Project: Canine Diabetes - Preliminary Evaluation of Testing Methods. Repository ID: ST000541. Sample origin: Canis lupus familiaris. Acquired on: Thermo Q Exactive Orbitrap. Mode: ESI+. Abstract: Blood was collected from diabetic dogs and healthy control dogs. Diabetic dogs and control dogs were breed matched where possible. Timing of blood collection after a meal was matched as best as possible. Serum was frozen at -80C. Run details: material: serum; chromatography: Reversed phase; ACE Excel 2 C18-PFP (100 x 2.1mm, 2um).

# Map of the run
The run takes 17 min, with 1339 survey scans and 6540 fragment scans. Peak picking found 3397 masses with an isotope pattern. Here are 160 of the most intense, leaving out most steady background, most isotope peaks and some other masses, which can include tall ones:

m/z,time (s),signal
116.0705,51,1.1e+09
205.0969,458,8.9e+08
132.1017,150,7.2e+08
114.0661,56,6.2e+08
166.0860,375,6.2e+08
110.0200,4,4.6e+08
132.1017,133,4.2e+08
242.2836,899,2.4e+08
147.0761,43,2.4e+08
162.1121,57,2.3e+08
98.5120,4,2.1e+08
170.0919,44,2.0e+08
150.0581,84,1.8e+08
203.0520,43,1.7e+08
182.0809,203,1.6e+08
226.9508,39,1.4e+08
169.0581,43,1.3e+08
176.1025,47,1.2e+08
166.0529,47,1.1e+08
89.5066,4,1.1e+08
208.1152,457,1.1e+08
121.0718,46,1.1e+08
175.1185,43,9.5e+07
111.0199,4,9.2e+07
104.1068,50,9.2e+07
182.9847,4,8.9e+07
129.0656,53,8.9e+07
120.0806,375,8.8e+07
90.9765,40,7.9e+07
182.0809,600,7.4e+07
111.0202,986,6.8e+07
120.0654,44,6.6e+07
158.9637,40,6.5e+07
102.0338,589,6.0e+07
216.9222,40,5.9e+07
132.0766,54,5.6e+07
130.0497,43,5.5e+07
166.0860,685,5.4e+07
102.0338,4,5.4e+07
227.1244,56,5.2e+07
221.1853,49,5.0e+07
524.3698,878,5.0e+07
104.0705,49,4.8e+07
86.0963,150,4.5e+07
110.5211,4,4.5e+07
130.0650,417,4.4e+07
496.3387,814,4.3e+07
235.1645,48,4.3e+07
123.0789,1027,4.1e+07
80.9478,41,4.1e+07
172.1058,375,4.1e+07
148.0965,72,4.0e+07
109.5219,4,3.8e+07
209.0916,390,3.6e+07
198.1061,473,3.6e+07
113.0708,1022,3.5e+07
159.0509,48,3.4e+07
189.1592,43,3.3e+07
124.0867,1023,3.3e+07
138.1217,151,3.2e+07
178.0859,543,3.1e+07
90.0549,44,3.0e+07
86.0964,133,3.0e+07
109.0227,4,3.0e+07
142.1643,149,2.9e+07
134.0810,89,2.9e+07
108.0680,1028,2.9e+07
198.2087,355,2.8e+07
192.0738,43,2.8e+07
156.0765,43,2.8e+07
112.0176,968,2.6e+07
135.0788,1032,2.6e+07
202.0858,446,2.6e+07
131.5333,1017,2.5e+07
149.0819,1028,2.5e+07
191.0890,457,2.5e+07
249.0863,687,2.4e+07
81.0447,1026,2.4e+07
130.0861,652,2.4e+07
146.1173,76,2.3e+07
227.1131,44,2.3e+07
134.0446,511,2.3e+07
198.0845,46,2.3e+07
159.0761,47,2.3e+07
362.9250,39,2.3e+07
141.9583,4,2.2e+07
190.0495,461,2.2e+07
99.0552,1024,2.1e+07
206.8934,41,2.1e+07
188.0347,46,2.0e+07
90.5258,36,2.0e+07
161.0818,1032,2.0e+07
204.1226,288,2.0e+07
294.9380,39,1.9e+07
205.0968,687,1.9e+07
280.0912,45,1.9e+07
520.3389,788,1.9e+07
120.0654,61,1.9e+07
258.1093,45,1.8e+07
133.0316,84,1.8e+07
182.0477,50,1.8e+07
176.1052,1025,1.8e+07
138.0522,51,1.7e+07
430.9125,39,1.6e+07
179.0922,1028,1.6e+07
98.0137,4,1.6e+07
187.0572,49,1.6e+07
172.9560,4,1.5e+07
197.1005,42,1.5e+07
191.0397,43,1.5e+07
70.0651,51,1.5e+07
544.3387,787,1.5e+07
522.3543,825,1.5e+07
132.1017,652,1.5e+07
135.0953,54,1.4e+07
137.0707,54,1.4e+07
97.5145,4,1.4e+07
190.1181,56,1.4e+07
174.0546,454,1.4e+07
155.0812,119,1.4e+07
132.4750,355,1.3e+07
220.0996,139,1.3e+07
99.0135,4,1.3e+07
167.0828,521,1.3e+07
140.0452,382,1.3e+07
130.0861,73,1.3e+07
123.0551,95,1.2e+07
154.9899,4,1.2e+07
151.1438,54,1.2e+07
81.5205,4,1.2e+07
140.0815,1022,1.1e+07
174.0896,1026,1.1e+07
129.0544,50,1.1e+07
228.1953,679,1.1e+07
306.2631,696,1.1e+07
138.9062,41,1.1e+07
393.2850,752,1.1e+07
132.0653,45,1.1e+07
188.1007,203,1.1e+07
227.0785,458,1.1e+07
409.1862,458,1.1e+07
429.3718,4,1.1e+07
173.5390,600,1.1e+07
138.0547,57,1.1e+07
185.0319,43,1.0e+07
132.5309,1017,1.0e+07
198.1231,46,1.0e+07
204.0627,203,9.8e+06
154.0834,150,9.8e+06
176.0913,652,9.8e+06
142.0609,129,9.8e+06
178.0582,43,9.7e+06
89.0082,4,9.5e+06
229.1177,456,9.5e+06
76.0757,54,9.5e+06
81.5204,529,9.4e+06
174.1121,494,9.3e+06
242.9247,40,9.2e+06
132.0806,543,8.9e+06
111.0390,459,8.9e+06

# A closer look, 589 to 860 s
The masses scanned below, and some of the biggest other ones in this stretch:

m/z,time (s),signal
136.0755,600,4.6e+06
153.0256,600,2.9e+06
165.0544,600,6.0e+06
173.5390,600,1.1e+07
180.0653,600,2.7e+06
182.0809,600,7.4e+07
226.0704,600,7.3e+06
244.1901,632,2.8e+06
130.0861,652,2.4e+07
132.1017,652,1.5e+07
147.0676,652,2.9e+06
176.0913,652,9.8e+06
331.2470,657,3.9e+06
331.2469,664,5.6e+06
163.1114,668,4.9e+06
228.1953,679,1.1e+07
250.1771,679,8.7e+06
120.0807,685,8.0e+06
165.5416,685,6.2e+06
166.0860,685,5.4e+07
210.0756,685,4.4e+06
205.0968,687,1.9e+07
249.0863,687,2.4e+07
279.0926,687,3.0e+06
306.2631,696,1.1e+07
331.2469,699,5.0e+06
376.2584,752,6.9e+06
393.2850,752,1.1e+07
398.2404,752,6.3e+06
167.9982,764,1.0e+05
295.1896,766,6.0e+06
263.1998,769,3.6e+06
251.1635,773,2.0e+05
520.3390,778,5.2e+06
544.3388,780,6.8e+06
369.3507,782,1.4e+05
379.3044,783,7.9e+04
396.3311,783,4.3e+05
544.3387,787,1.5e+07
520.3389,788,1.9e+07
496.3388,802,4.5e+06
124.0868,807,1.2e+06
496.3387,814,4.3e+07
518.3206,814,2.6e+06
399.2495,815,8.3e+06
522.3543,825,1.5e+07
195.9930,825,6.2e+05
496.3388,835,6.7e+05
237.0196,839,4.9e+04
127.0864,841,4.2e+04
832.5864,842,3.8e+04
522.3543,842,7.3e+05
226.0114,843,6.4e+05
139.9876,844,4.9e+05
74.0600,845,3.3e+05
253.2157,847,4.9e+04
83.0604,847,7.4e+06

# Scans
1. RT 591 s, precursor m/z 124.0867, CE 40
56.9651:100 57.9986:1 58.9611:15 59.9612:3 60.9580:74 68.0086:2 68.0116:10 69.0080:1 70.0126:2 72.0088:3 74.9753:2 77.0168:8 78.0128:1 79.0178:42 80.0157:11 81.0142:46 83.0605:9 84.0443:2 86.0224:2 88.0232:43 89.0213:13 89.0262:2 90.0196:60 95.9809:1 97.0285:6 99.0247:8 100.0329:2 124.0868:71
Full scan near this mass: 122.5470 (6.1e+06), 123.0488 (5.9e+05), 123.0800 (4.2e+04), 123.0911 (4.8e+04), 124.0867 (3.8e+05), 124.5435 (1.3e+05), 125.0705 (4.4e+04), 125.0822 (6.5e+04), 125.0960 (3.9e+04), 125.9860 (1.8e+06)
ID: Best ion formula, uncertain: C6H10N3+. May be an in-source fragment. Much of the strong signal is not assigned to this ion.

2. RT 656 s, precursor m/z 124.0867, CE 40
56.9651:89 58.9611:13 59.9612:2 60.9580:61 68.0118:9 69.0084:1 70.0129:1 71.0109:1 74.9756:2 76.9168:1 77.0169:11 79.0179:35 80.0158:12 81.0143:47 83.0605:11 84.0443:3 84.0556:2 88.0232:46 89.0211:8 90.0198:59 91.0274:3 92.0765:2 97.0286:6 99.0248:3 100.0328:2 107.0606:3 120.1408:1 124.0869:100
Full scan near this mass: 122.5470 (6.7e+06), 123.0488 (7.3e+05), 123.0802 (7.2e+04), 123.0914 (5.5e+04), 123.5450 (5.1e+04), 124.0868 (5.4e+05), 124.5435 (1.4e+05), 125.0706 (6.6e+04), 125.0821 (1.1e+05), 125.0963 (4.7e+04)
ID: Best ion formula, uncertain: C6H10N3+. This ion alone may not settle the call. Much of the strong signal is not assigned to this ion.

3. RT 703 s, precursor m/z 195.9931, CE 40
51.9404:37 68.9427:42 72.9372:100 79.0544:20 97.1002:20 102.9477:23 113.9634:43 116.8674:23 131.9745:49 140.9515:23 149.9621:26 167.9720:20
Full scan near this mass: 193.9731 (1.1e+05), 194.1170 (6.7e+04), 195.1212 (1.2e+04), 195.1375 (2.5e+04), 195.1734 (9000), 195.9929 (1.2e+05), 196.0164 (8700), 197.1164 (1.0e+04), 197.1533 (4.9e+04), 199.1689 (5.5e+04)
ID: Likely inorganic or metal-containing ion. (p = 0.65)

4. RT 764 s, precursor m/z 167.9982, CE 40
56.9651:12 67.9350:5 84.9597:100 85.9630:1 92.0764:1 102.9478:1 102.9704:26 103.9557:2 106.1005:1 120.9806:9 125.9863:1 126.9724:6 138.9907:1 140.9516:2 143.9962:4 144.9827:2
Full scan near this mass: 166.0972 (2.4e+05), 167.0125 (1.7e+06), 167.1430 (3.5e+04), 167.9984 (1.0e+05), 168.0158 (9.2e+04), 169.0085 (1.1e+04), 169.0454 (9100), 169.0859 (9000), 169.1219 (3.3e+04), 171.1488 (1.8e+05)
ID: Likely inorganic or metal-containing ion. (p = 0.80) The spectrum may be mixed.

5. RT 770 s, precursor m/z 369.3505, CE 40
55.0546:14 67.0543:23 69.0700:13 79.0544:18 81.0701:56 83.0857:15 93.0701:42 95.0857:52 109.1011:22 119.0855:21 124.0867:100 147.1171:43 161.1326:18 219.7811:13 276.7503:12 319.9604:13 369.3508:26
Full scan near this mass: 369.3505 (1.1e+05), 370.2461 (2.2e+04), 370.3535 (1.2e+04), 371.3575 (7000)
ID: Assigned product ions: 95.0857 C7H11+, 81.0701 C6H9+. Ion formula C27H45+; adduct and structure open. (p = 0.94)

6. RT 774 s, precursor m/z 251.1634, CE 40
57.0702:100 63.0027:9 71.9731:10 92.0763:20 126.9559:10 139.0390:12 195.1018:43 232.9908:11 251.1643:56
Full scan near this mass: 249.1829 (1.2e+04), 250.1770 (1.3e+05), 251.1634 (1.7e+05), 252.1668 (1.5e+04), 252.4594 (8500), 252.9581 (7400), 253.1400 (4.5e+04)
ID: Fragments: 195.1018 C11H15O3+, 139.0390 C7H7O3+, 57.0702 C4H9+. Tentatively 3,5-Di-Tert-Butyl-4-Hydroxybenzoic Acid, CC(C)(C)c1cc(C(=O)O)cc(C(C)(C)C)c1O (C15H22O3, [M+H]+). (p = 0.65).
Ranked candidates for C15H22O3 [M+H]+: 0.65 3,5-Di-Tert-Butyl-4-Hydroxybenzoic Acid, CC(C)(C)c1cc(C(=O)O)cc(C(C)(C)C)c1O | 0.35 none of these

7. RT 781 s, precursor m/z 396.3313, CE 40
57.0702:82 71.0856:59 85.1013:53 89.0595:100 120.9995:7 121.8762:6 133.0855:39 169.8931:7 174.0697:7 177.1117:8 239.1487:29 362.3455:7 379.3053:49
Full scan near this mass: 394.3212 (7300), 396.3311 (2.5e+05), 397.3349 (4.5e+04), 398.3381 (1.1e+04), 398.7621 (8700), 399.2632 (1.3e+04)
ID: Peaks explained: 89.0595 C4H9O2+, 57.0702 C4H9+. Tentatively 2-[2-[2-[2-(2-decoxyethoxy)ethoxy]ethoxy]ethoxy]ethanol, CCCCCCCCCCOCCOCCOCCOCCOCCO or a related isomer (C20H42O6, [M+NH4]+). (p = 0.51) Class: Organooxygen compounds.

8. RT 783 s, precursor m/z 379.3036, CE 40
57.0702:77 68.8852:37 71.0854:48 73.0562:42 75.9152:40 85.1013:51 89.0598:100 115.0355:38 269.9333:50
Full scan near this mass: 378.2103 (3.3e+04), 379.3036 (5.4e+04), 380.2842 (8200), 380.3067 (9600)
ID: Comes out with scan 7, and the two masses fit one molecule, C20H42O6, as [M+NH4]+ there and [M+H]+ here. The ion is then C20H43O6+.
Ranked candidates for C20H42O6 [M+H]+: 0.43 2-[2-[2-[2-(2-decoxyethoxy)ethoxy]ethoxy]ethoxy]ethanol, CCCCCCCCCCOCCOCCOCCOCCOCCO | 0.57 none of these

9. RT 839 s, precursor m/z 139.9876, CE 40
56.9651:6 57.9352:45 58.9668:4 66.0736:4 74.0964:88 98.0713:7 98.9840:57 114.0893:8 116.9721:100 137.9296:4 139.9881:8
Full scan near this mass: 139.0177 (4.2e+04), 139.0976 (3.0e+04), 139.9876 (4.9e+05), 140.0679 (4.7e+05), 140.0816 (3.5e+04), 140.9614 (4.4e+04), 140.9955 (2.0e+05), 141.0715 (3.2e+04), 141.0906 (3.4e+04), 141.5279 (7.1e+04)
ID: Likely inorganic or metal-containing ion. (p = 0.80) The spectrum may be mixed.

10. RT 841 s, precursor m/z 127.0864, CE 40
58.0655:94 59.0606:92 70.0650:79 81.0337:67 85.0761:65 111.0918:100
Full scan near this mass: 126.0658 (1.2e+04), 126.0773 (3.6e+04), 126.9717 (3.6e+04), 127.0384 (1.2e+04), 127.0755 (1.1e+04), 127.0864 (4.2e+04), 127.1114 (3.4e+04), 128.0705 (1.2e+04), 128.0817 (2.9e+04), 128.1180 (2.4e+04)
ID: Fragment formulas: 85.0761 C4H9N2+, 81.0337 C5H5O+, 70.0650 C4H8N+, 59.0606 C2H7N2+, 58.0655 C3H8N+. Ion formula C6H11N2O+; adduct and structure open. (p = 0.96) The spectrum may be mixed.

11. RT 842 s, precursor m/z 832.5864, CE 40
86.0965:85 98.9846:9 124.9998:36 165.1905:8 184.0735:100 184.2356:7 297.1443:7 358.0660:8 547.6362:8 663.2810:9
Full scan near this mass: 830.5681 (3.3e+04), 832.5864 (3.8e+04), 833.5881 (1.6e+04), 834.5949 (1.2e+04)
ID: Fragment formulas: 184.0735 C5H15NO4P+, 124.9998 C2H6O4P+, 86.0965 C5H12N+. Likely the lipid PC 40:7 (C48H82NO8P, [M+H]+). (p = 0.90)

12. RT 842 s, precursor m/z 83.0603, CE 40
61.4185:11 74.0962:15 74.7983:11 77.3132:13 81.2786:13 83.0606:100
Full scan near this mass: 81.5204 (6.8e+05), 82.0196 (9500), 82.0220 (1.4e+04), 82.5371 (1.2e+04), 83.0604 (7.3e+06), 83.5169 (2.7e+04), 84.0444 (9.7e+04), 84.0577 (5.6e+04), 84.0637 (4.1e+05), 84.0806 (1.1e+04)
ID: Best ion formula, uncertain: C4H7N2+. This scan alone may not settle the call.

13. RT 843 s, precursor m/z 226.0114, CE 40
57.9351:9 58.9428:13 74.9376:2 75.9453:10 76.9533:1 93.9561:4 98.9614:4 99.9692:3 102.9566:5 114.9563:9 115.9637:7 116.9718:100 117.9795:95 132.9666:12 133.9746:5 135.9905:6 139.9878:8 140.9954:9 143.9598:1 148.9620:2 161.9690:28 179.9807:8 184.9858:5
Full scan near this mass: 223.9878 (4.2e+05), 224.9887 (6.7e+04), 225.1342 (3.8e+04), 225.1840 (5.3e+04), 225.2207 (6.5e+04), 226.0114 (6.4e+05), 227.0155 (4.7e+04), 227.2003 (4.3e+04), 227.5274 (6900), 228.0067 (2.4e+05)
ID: Likely inorganic or metal-containing ion. (p = 0.80)

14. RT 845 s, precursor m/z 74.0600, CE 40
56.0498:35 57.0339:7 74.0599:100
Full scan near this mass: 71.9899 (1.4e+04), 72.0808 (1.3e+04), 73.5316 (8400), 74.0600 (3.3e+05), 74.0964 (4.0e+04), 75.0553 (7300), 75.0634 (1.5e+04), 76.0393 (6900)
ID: Assigned product ions: 57.0339 C3H5O+, 56.0498 C3H6N+. Tentatively Aminoacetone, CC(=O)CN (C3H7NO, [M+H]+). (p = 0.52).
Ranked candidates for C3H7NO [M+H]+: 0.52 Aminoacetone, CC(=O)CN | 0.48 none of these

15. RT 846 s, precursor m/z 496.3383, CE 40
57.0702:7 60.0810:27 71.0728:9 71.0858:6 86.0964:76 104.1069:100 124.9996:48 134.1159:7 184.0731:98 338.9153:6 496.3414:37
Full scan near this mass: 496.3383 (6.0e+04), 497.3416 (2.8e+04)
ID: Assigned ions: 184.0731 C5H15NO4P+, 124.9996 C2H6O4P+, 104.1069 C5H14NO+, 86.0964 C5H12N+, 60.0810 C3H10N+, 57.0702 C4H9+. LPC 16:0, C24H50NO7P, [M+H]+; lysophosphatidylcholine by its class-specific fragments.

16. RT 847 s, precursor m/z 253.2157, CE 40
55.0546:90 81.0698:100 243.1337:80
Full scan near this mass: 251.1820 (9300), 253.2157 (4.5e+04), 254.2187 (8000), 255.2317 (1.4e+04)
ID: Fragments: 81.0698 C6H9+, 55.0546 C4H7+. Ion C16H29O2+, likely [M+H]+ of C16H28O2; structure open. (p = 0.71)

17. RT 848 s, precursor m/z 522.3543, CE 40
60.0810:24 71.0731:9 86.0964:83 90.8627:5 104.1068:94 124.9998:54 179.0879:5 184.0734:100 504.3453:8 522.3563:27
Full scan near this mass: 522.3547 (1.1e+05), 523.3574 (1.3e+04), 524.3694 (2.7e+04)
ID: Fragments: 184.0734 C5H15NO4P+, 104.1068 C5H14NO+, 86.0964 C5H12N+. Fragments are those of a lysophosphatidylcholine. Mass fits LPC 18:1, C26H52NO7P, as [M+H]+.

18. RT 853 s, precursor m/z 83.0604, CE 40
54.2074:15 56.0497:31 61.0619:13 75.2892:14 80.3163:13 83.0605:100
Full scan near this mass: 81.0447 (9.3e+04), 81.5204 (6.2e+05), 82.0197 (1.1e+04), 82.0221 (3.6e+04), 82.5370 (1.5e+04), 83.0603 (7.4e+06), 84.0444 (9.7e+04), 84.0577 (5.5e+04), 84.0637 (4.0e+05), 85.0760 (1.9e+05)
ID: Ion formula C4H7N2+; adduct and structure open. This scan alone may not settle the call.

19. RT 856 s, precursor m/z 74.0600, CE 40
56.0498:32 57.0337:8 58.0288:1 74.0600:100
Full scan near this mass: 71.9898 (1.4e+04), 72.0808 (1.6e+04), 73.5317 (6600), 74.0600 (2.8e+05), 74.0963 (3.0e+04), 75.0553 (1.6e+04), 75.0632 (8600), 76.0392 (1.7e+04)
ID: Assigned product ions: 57.0337 C3H5O+, 56.0498 C3H6N+. Ion C3H8NO+, likely [M+H]+ of C3H7NO; structure open. (p = 0.95).
Ranked candidates for C3H7NO [M+H]+: 0.27 Aminoacetone, CC(=O)CN | 0.06 Acetone oxime, CC(C)=NO | 0.03 N-Methylacetamide, CNC(C)=O | 0.03 3-Aminopropanal, NCCC=O | 0.61 none of these

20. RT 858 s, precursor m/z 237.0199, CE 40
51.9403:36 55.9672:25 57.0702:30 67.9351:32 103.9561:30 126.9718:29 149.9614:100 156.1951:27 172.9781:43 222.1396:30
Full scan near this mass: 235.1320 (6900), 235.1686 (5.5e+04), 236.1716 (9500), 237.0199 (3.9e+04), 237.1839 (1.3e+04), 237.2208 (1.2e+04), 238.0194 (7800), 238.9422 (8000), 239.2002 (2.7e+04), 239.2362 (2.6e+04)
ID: Likely inorganic or metal-containing ion. (p = 0.65)

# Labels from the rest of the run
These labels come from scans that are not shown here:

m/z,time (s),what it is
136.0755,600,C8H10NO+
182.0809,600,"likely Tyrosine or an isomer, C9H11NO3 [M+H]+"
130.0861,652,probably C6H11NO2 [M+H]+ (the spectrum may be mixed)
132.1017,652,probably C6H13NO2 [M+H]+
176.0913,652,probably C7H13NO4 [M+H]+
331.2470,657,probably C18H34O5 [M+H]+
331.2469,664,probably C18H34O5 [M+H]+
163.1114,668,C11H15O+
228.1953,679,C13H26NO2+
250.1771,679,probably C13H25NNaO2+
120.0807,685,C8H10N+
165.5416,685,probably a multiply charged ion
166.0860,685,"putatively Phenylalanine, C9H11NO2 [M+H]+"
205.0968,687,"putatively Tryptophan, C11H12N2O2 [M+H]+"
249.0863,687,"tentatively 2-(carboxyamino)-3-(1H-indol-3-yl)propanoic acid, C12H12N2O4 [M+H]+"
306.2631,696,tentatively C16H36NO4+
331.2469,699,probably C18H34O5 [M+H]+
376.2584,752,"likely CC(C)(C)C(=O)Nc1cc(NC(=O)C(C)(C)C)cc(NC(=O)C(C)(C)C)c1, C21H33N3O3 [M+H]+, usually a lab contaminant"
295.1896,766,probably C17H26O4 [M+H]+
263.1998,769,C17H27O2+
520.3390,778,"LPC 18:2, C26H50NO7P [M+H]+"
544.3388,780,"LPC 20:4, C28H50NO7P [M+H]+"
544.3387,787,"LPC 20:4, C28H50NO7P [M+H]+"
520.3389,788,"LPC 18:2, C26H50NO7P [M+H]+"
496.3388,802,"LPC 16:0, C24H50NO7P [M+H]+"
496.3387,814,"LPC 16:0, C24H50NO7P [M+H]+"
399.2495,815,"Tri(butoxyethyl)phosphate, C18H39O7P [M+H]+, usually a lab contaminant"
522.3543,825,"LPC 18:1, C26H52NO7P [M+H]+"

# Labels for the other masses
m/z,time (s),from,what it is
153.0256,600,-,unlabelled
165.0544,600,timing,probably [M+H-NH3]+ of the molecule that gives 182.0809 (likely Tyrosine or an isomer)
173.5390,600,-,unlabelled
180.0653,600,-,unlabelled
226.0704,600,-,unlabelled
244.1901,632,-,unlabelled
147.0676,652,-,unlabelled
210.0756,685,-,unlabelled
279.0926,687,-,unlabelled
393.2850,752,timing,"probably [M+NH4]+ of the molecule that gives 376.2584 (C21H33N3O3), usually a lab contaminant"
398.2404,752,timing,"probably [M+Na]+ of the molecule that gives 376.2584 (C21H33N3O3), usually a lab contaminant"
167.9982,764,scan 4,probably an inorganic or metal-containing ion
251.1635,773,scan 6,"tentatively 3,5-Di-Tert-Butyl-4-Hydroxybenzoic Acid, C15H22O3 [M+H]+, usually a lab contaminant"
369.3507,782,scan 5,C27H45+
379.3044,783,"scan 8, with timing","probably [M+H]+ of the molecule that gives 396.3311 (C20H42O6), usually a lab contaminant"
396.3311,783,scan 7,"tentatively 2-[2-[2-[2-(2-decoxyethoxy)ethoxy]ethoxy]ethoxy]ethanol or an isomer, C20H42O6 [M+NH4]+, usually a lab contaminant"
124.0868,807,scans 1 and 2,tentatively C6H10N3+ (the spectrum may be mixed)
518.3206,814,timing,probably [M+Na]+ of the molecule that gives 496.3387 (LPC 16:0)
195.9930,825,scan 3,probably an inorganic or metal-containing ion
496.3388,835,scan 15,"LPC 16:0, C24H50NO7P [M+H]+"
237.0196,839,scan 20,probably an inorganic or metal-containing ion
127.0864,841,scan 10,C6H11N2O+ (the spectrum may be mixed)
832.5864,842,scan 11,"likely PC 40:7, C48H82NO8P [M+H]+"
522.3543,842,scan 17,"LPC 18:1, C26H52NO7P [M+H]+"
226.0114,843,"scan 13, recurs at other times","probably an inorganic or metal-containing ion (perhaps background, or a peak's tail)"
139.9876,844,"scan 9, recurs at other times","probably an inorganic or metal-containing ion (perhaps background, or a peak's tail)"
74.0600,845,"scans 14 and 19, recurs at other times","tentatively Aminoacetone, C3H7NO [M+H]+ (perhaps background, or a peak's tail)"
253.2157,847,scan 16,probably C16H28O2 [M+H]+
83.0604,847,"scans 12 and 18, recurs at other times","tentatively C4H7N2+ (perhaps background, or a peak's tail)"

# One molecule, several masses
- At 600 s, 2 masses probably come from one molecule, likely Tyrosine or an isomer (C9H11NO3): 182.0809 [M+H]+ and 165.0544 [M+H-NH3]+.
- At 752 s, 3 masses probably come from one molecule, likely CC(C)(C)C(=O)Nc1cc(NC(=O)C(C)(C)C)cc(NC(=O)C(C)(C)C)c1 (C21H33N3O3), usually a lab contaminant: 376.2584 [M+H]+, 398.2404 [M+Na]+ and 393.2850 [M+NH4]+.
- At 783 s, 2 masses probably come from one molecule, tentatively 2-[2-[2-[2-(2-decoxyethoxy)ethoxy]ethoxy]ethoxy]ethanol or an isomer (C20H42O6), usually a lab contaminant: 396.3311 [M+NH4]+ and 379.3044 [M+H]+.
- At 814 s, 2 masses probably come from one molecule, LPC 16:0 (C24H50NO7P): 496.3387 [M+H]+ and 518.3206 [M+Na]+.